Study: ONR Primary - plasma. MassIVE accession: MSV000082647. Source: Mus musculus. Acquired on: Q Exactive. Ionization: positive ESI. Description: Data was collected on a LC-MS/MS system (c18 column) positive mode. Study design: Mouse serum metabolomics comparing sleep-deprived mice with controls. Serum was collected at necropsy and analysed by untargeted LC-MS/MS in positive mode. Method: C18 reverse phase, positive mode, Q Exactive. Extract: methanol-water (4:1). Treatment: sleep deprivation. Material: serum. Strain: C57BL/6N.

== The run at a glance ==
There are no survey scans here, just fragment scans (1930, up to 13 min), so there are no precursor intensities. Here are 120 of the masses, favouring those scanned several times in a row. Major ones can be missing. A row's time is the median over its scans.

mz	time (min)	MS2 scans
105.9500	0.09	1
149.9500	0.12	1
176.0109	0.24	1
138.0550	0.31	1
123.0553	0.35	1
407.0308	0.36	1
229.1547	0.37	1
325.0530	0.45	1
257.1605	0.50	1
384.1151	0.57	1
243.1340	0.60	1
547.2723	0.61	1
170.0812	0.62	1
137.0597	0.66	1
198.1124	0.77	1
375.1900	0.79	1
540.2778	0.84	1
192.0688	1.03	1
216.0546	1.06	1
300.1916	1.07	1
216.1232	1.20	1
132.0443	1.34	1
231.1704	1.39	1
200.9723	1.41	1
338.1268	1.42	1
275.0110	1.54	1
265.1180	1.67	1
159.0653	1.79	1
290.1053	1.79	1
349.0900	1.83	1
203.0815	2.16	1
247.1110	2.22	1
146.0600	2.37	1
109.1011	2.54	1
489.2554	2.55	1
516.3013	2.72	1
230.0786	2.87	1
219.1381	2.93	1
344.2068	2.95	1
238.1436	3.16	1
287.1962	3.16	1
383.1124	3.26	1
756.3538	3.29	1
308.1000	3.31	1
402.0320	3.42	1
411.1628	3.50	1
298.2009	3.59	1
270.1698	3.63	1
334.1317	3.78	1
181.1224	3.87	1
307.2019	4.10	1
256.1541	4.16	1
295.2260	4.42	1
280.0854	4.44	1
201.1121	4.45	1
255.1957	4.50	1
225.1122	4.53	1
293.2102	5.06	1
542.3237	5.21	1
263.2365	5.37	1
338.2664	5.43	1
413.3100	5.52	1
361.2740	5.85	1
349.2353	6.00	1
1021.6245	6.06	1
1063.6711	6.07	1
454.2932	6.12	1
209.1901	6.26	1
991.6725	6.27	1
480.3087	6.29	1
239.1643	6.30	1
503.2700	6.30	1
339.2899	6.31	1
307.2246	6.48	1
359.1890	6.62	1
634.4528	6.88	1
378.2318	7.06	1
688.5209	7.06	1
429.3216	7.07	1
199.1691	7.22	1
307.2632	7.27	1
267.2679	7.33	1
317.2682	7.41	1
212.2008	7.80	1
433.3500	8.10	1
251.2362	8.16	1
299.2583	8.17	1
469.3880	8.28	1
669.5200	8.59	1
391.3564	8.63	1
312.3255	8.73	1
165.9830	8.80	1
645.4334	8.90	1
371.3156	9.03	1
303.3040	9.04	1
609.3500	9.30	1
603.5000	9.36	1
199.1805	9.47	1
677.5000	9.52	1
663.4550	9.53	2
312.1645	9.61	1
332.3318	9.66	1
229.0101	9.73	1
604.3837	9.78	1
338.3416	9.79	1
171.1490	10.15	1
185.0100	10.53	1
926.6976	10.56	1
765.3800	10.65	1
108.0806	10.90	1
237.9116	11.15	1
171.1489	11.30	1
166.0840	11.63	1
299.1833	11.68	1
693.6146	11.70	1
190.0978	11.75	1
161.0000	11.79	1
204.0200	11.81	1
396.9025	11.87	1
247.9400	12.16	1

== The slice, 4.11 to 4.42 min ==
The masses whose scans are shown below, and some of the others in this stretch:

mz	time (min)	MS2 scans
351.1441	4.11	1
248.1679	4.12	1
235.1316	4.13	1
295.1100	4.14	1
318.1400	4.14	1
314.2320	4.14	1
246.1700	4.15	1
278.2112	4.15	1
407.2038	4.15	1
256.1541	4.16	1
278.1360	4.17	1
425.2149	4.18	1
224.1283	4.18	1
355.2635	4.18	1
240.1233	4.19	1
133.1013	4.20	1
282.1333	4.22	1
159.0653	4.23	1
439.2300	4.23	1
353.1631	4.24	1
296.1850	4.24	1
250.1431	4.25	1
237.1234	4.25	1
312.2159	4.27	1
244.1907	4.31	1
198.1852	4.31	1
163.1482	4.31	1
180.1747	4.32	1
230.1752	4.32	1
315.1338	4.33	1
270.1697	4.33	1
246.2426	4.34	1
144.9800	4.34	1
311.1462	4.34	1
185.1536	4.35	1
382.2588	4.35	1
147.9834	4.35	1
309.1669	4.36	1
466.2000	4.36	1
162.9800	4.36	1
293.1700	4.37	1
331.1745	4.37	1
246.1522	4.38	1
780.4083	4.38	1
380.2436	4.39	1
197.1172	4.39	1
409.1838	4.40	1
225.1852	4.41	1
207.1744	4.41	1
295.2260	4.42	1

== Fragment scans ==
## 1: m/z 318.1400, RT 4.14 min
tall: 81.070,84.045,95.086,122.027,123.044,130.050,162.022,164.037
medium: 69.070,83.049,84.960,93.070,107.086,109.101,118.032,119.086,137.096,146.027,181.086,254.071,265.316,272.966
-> Low-mass fragments fit 109.101 C8H13+, 107.086 C8H11+, 95.086 C7H11+, 93.070 C7H9+, 84.045 C4H6NO+, 83.049 C5H7O+, 81.070 C6H9+, 69.070 C5H9+. Possible markers: 84.045 (glutamate or glutamine fragment).

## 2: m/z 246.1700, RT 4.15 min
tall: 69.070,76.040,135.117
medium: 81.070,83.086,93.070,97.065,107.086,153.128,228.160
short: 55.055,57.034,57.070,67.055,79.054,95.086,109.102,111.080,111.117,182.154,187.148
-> [M+H]+ of 3-hydroxydecanoyl glycine (C12H23NO4); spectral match. CCCCCCCC(O)CC(=O)NCC(=O)O.
Peak formulas, by exact mass: m/z 228.160 C12H22NO3+; m/z 182.154 C11H20NO+; m/z 153.128 C10H17O+; m/z 135.117 C10H15+; m/z 111.117 C8H15+; m/z 111.080 C7H11O+; m/z 109.102 C8H13+; m/z 107.086 C8H11+; m/z 97.065 C6H9O+; m/z 95.086 C7H11+; m/z 93.070 C7H9+; m/z 83.086 C6H11+; m/z 81.070 C6H9+; m/z 79.054 C6H7+; m/z 76.040 C2H6NO2+; m/z 69.070 C5H9+; m/z 67.055 C5H7+; m/z 57.070 C4H9+; m/z 57.034 C3H5O+; m/z 55.055 C4H7+

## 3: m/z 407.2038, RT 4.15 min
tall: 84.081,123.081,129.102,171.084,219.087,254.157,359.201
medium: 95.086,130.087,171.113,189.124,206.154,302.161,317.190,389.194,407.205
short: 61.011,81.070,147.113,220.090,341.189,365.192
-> Ion C18H35N2O4S2+, likely [M+H]+ of C18H34N2O4S2; structure open. (p = 0.93). Likely class: Carboxylic acids and derivatives.
Candidates for C18H34N2O4S2 [M+H]+, with the chance of each: 12% CSCCC(CCCCC(=O)NCCCCC(NC(C)=O)C(=O)O)SC (in silico); 88% something else
Peak formulas, by exact mass: m/z 407.205 precursor; m/z 389.194 C18H33N2O3S2+; m/z 365.192 C16H33N2O3S2+; m/z 359.201 C17H31N2O4S+; m/z 341.189 C17H29N2O3S+; m/z 317.190 C15H29N2O3S+; m/z 302.161 C15H28NOS2+; m/z 254.157 C14H24NOS+; m/z 219.087 C10H19OS2+; m/z 206.154 C13H20NO+; m/z 189.124 C8H17N2O3+; m/z 171.113 C8H15N2O2+; m/z 171.084 C9H15OS+; m/z 147.113 C6H15N2O2+; m/z 130.087 C6H12NO2+; m/z 129.102 C6H13N2O+; m/z 123.081 C8H11O+; m/z 95.086 C7H11+; m/z 84.081 C5H10N+; m/z 81.070 C6H9+; m/z 61.011 C2H5S+

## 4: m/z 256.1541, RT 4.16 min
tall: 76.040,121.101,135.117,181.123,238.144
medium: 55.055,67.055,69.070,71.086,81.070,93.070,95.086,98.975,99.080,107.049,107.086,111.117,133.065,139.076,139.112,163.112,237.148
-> Ion C13H22NO4+, likely [M+H]+ of C13H21NO4; structure open. (p = 0.71). Likely class: Carboxylic acids and derivatives.
Peak formulas, by exact mass: m/z 238.144 C13H20NO3+; m/z 181.123 C11H17O2+; m/z 163.112 C11H15O+; m/z 139.112 C9H15O+; m/z 139.076 C8H11O2+; m/z 135.117 C10H15+; m/z 133.065 C9H9O+; m/z 121.101 C9H13+; m/z 111.117 C8H15+; m/z 107.086 C8H11+; m/z 107.049 C7H7O+; m/z 99.080 C6H11O+; m/z 95.086 C7H11+; m/z 93.070 C7H9+; m/z 81.070 C6H9+; m/z 76.040 C2H6NO2+; m/z 71.086 C5H11+; m/z 69.070 C5H9+; m/z 67.055 C5H7+; m/z 55.055 C4H7+

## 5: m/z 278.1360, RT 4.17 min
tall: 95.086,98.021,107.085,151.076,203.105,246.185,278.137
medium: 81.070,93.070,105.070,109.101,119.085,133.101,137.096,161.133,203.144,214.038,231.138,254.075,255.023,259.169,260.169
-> Comes out with scan 4, and together they fit one molecule, C13H21NO4, as [M+H]+ there and [M+Na]+ here. So this ion is probably C13H21NNaO4+.
Peak formulas, by exact mass: m/z 278.137 precursor; m/z 203.105 C11H16NaO2+; m/z 161.133 C12H17+; m/z 151.076 C9H11O2+; m/z 137.096 C9H13O+; m/z 133.101 C10H13+; m/z 119.085 C9H11+; m/z 109.101 C8H13+; m/z 107.085 C8H11+; m/z 105.070 C8H9+; m/z 98.021 C2H5NNaO2+; m/z 95.086 C7H11+; m/z 93.070 C7H9+; m/z 81.070 C6H9+

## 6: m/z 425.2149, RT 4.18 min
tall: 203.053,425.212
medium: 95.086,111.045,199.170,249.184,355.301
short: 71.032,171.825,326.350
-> Losses from the precursor: C6H8O6 to 249.184. Low-mass fragments fit 95.086 C7H11+. Formula candidates: C20H34NaO8+ 0.20.

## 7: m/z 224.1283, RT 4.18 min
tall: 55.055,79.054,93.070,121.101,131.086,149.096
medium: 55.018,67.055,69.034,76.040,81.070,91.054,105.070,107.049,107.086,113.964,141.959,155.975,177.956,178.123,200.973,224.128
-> The ion is C12H18NO3+. (p = 1.00). Likely class: Carboxylic acids and derivatives.
Peak formulas, by exact mass: m/z 224.128 precursor; m/z 178.123 C11H16NO+; m/z 149.096 C10H13O+; m/z 131.086 C10H11+; m/z 121.101 C9H13+; m/z 107.086 C8H11+; m/z 107.049 C7H7O+; m/z 105.070 C8H9+; m/z 93.070 C7H9+; m/z 91.054 C7H7+; m/z 81.070 C6H9+; m/z 79.054 C6H7+; m/z 76.040 C2H6NO2+; m/z 69.034 C4H5O+; m/z 67.055 C5H7+; m/z 55.055 C4H7+; m/z 55.018 C3H3O+

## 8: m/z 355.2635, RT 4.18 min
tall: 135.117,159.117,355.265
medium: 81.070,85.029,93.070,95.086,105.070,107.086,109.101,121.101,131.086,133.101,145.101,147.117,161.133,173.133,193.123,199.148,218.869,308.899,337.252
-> The ion is C24H35O2+. (p = 1.00). Likely class: Steroids and steroid derivatives.
Candidates for C24H38O4 [M+H-2H2O]+, with the chance of each: 7% Apocholic acid, CC(CCC(=O)O)C1CCC2=C3CCC4CC(O)CCC4(C)C3CC(O)C21C; 4% 3a,7k-chenodeoxy-cholic-acid, CC(CCC(=O)O)C1CCC2C3C(=O)CC4CC(O)CCC4(C)C3CCC12C; 89% something else
Peak formulas, by exact mass: m/z 355.265 precursor; m/z 337.252 C24H33O+; m/z 199.148 C15H19+; m/z 193.123 C12H17O2+; m/z 173.133 C13H17+; m/z 161.133 C12H17+; m/z 159.117 C12H15+; m/z 147.117 C11H15+; m/z 145.101 C11H13+; m/z 135.117 C10H15+; m/z 133.101 C10H13+; m/z 131.086 C10H11+; m/z 121.101 C9H13+; m/z 109.101 C8H13+; m/z 107.086 C8H11+; m/z 105.070 C8H9+; m/z 95.086 C7H11+; m/z 93.070 C7H9+; m/z 85.029 C4H5O2+; m/z 81.070 C6H9+

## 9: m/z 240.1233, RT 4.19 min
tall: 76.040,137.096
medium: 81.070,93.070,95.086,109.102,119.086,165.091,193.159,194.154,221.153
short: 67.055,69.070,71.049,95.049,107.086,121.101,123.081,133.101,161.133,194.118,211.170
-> Ion C12H18NO4+, likely [M+H]+ of C12H17NO4; structure open. (p = 0.82). Likely class: Carboxylic acids and derivatives.
Peak formulas, by exact mass: m/z 194.118 C11H16NO2+; m/z 165.091 C10H13O2+; m/z 137.096 C9H13O+; m/z 123.081 C8H11O+; m/z 119.086 C9H11+; m/z 109.102 C8H13+; m/z 107.086 C8H11+; m/z 95.086 C7H11+; m/z 95.049 C6H7O+; m/z 93.070 C7H9+; m/z 81.070 C6H9+; m/z 76.040 C2H6NO2+; m/z 69.070 C5H9+; m/z 67.055 C5H7+

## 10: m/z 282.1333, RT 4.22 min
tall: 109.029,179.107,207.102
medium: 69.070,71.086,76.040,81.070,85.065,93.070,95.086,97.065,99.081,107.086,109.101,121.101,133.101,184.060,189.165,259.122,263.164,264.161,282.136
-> Ion C14H20NO5+, likely [M+H]+ of C14H19NO5; structure open. (p = 0.80). Likely class: Carboxylic acids and derivatives.
Peak formulas, by exact mass: m/z 282.136 precursor; m/z 207.102 C12H15O3+; m/z 184.060 C8H10NO4+; m/z 179.107 C11H15O2+; m/z 133.101 C10H13+; m/z 121.101 C9H13+; m/z 109.101 C8H13+; m/z 109.029 C6H5O2+; m/z 107.086 C8H11+; m/z 99.081 C6H11O+; m/z 97.065 C6H9O+; m/z 95.086 C7H11+; m/z 93.070 C7H9+; m/z 85.065 C5H9O+; m/z 81.070 C6H9+; m/z 76.040 C2H6NO2+; m/z 71.086 C5H11+; m/z 69.070 C5H9+

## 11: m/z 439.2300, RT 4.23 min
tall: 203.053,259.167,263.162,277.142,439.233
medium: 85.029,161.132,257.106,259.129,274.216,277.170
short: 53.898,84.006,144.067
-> Ion C21H36NaO8+, likely [M+Na]+ of C21H36O8; structure open. (p = 0.98).
Peak formulas, by exact mass: m/z 439.233 precursor; m/z 277.142 C14H22NaO4+; m/z 263.162 C14H24NaO3+; m/z 259.167 C15H24NaO2+; m/z 203.053 C6H12NaO6+; m/z 161.132 C12H17+; m/z 85.029 C4H5O2+

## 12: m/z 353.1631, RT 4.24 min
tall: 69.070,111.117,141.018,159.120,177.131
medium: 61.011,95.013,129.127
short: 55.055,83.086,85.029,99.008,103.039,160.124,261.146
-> Losses from the precursor: C6H8O6 to 177.131. Formula candidates: C15H29O7S+ 0.79. The first would be C15H28O7S as [M+H]+. Under C15H29O7S+: fragments: 177.131 C9H21OS+, 159.120 C9H19S+, 141.018 C6H5O4+, 129.127 C8H17O+, 111.117 C8H15+, 95.013 C5H3O2+, 69.070 C5H9+, 61.011 C2H5S+, 55.055 C4H7+.

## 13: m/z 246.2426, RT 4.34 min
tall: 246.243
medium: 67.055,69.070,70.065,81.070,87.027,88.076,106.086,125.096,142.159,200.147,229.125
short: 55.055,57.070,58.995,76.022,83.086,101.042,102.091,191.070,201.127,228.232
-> Best ion formula, uncertain: C14H32NO2+. (p = 0.84).
Candidates for C14H28O2 [M+NH4]+, with the chance of each: 26% Myristic acid, CCCCCCCCCCCCCC(=O)O; 5% Methyl tridecanoate, CCCCCCCCCCCCC(=O)OC; 69% something else
Peak formulas, by exact mass: m/z 246.243 precursor; m/z 228.232 C14H30NO+; m/z 142.159 C9H20N+; m/z 125.096 C8H13O+; m/z 106.086 C4H12NO2+; m/z 102.091 C5H12NO+; m/z 88.076 C4H10NO+; m/z 83.086 C6H11+; m/z 81.070 C6H9+; m/z 70.065 C4H8N+; m/z 69.070 C5H9+; m/z 67.055 C5H7+; m/z 57.070 C4H9+; m/z 55.055 C4H7+

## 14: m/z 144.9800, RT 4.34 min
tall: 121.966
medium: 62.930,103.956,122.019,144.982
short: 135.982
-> Likely inorganic or metal-containing ion. This scan alone may not settle the call. (p = 0.78)

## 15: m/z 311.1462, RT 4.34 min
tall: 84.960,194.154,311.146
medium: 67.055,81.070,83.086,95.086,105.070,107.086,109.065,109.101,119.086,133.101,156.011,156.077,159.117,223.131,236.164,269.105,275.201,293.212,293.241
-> Best ion formula, uncertain: C14H24NaO6+.

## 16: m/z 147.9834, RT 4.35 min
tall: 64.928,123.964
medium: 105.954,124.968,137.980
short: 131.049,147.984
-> Likely inorganic or metal-containing ion. (p = 0.80)

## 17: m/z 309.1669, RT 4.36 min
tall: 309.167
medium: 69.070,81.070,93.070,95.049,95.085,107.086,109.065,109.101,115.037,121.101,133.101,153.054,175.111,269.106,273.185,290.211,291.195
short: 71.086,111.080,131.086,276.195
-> Best ion formula, uncertain: C12H25N2O7+. May be an in-source fragment. (p = 0.52).
Peak formulas, by exact mass: m/z 309.167 precursor; m/z 153.054 C8H9O3+; m/z 133.101 C10H13+; m/z 131.086 C10H11+; m/z 121.101 C9H13+; m/z 111.080 C7H11O+; m/z 109.101 C8H13+; m/z 109.065 C7H9O+; m/z 107.086 C8H11+; m/z 95.085 C7H11+; m/z 95.049 C6H7O+; m/z 93.070 C7H9+; m/z 81.070 C6H9+; m/z 71.086 C5H11+; m/z 69.070 C5H9+

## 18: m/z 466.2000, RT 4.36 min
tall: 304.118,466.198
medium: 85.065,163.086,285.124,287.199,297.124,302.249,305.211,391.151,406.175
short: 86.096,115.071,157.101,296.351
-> Low-mass fragments fit 157.101 C12H13+, 86.096 C5H12N+, 85.065 C5H9O+. Possible markers: 86.096 (leucine or isoleucine immonium).

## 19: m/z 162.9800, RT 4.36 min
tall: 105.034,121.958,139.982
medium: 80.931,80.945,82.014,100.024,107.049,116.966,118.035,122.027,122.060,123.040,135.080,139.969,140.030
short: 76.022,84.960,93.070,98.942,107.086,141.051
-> Not annotated.

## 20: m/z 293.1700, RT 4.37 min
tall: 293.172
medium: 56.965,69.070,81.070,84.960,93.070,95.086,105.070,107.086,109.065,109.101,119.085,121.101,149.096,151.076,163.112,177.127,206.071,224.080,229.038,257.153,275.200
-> Low-mass fragments fit 163.112 C11H15O+, 149.096 C10H13O+, 121.101 C9H13+, 109.101 C8H13+, 109.065 C7H9O+, 107.086 C8H11+, 105.070 C8H9+, 95.086 C7H11+, 93.070 C7H9+, 81.070 C6H9+, 69.070 C5H9+.

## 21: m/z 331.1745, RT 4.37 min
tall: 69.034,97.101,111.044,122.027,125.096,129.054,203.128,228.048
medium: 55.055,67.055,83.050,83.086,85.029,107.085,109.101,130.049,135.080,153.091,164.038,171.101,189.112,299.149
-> Ion C16H27O7+, likely [M+H]+ of C16H26O7; structure open. (p = 0.86).
Candidates for C16H26O7 [M+H]+, with the chance of each: 19% COC(=O)CCCCCCCC(=O)OC1COC2C(O)COC12 (in silico); 81% something else
Peak formulas, by exact mass: m/z 299.149 C15H23O6+; m/z 203.128 C10H19O4+; m/z 189.112 C9H17O4+; m/z 153.091 C9H13O2+; m/z 135.080 C9H11O+; m/z 129.054 C6H9O3+; m/z 125.096 C8H13O+; m/z 111.044 C6H7O2+; m/z 109.101 C8H13+; m/z 107.085 C8H11+; m/z 97.101 C7H13+; m/z 85.029 C4H5O2+; m/z 83.086 C6H11+; m/z 83.050 C5H7O+; m/z 69.034 C4H5O+; m/z 67.055 C5H7+; m/z 55.055 C4H7+

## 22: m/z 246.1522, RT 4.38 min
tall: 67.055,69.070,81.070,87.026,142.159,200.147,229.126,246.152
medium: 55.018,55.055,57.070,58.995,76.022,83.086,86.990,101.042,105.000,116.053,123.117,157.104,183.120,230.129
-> Likely 2-octyl-1,3-thiazolidine-4-carboxylic acid, CCCCCCCCC1NC(C(=O)O)CS1 (C12H23NO2S, [M+H]+). (p = 0.70). Likely class: Carboxylic acids and derivatives.
Candidates for C12H23NO2S [M+H]+, with the chance of each: 70% 2-octyl-1,3-thiazolidine-4-carboxylic acid, CCCCCCCCC1NC(C(=O)O)CS1; 30% something else
Peak formulas, by exact mass: m/z 246.152 precursor; m/z 229.126 C12H21O2S+; m/z 200.147 C11H22NS+; m/z 183.120 C11H19S+; m/z 157.104 C9H17S+; m/z 142.159 C9H20N+; m/z 123.117 C9H15+; m/z 116.053 C5H10NS+; m/z 105.000 C3H5O2S+; m/z 101.042 C5H9S+; m/z 87.026 C4H7S+; m/z 86.990 C3H3OS+; m/z 83.086 C6H11+; m/z 81.070 C6H9+; m/z 76.022 C2H6NS+; m/z 69.070 C5H9+; m/z 67.055 C5H7+; m/z 58.995 C2H3S+; m/z 57.070 C4H9+; m/z 55.055 C4H7+; m/z 55.018 C3H3O+

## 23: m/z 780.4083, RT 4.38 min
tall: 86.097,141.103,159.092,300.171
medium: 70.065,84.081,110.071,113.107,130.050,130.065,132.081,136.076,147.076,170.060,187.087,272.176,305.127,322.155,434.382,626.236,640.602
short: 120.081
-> Ion C43H54N7O7+, likely [M+H]+ of C43H53N7O7; structure open. (p = 0.86).
Peak formulas, by exact mass: m/z 626.236 C32H32N7O7+; m/z 322.155 C19H20N3O2+; m/z 300.171 C17H22N3O2+; m/z 272.176 C16H22N3O+; m/z 187.087 C11H11N2O+; m/z 170.060 C11H8NO+; m/z 159.092 C10H11N2+; m/z 147.076 C5H11N2O3+; m/z 141.103 C7H13N2O+; m/z 136.076 C8H10NO+; m/z 132.081 C9H10N+; m/z 130.065 C9H8N+; m/z 130.050 C5H8NO3+; m/z 120.081 C8H10N+; m/z 113.107 C6H13N2+; m/z 110.071 C5H8N3+; m/z 86.097 C5H12N+; m/z 84.081 C5H10N+; m/z 70.065 C4H8N+

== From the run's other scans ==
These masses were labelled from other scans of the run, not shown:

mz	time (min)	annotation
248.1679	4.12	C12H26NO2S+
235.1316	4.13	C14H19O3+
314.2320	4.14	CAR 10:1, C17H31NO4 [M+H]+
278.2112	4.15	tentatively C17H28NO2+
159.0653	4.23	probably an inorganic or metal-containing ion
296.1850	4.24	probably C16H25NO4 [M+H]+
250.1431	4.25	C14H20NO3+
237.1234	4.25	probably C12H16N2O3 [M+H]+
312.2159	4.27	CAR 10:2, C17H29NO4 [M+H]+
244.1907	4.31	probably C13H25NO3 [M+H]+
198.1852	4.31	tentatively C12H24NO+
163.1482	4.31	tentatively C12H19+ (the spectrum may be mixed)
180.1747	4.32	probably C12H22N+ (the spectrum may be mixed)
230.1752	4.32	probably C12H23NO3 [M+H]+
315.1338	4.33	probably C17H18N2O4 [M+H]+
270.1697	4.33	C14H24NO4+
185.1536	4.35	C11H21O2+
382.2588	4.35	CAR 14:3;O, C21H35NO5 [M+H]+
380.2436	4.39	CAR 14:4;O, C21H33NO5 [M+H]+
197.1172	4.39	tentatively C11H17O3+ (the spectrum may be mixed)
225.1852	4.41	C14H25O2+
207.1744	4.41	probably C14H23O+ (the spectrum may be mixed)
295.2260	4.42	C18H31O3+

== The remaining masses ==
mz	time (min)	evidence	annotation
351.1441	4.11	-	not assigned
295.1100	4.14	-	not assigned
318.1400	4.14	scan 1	not assigned
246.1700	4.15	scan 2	putatively 3-hydroxydecanoyl glycine, C12H23NO4 [M+H]+
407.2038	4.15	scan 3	probably C18H34N2O4S2 [M+H]+
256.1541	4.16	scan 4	probably C13H21NO4 [M+H]+
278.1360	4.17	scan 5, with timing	probably [M+Na]+ of the molecule that gives 256.1541 (C13H21NO4)
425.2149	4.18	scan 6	not assigned
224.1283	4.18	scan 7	C12H18NO3+
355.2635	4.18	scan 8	C24H35O2+
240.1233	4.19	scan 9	probably C12H17NO4 [M+H]+
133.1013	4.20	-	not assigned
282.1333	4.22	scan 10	probably C14H19NO5 [M+H]+
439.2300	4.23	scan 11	probably C21H36O8 [M+Na]+
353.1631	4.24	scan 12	not assigned
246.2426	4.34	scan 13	tentatively C14H32NO2+
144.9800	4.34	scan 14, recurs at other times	probably an inorganic or metal-containing ion (perhaps background, or a peak's tail)
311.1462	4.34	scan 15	tentatively C14H24NaO6+
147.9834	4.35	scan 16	probably an inorganic or metal-containing ion
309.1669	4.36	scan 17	tentatively C12H25N2O7+
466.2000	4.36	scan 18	not assigned
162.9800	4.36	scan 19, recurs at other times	not assigned (perhaps background, or a peak's tail)
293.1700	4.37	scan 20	not assigned
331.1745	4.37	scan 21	probably C16H26O7 [M+H]+
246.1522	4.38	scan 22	likely 2-octyl-1,3-thiazolidine-4-carboxylic acid, C12H23NO2S [M+H]+
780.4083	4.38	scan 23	probably C43H53N7O7 [M+H]+
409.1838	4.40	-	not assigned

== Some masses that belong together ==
- At 4.16 min, 2 masses probably come from one molecule, C13H21NO4: 256.1541 [M+H]+ and 278.1360 [M+Na]+.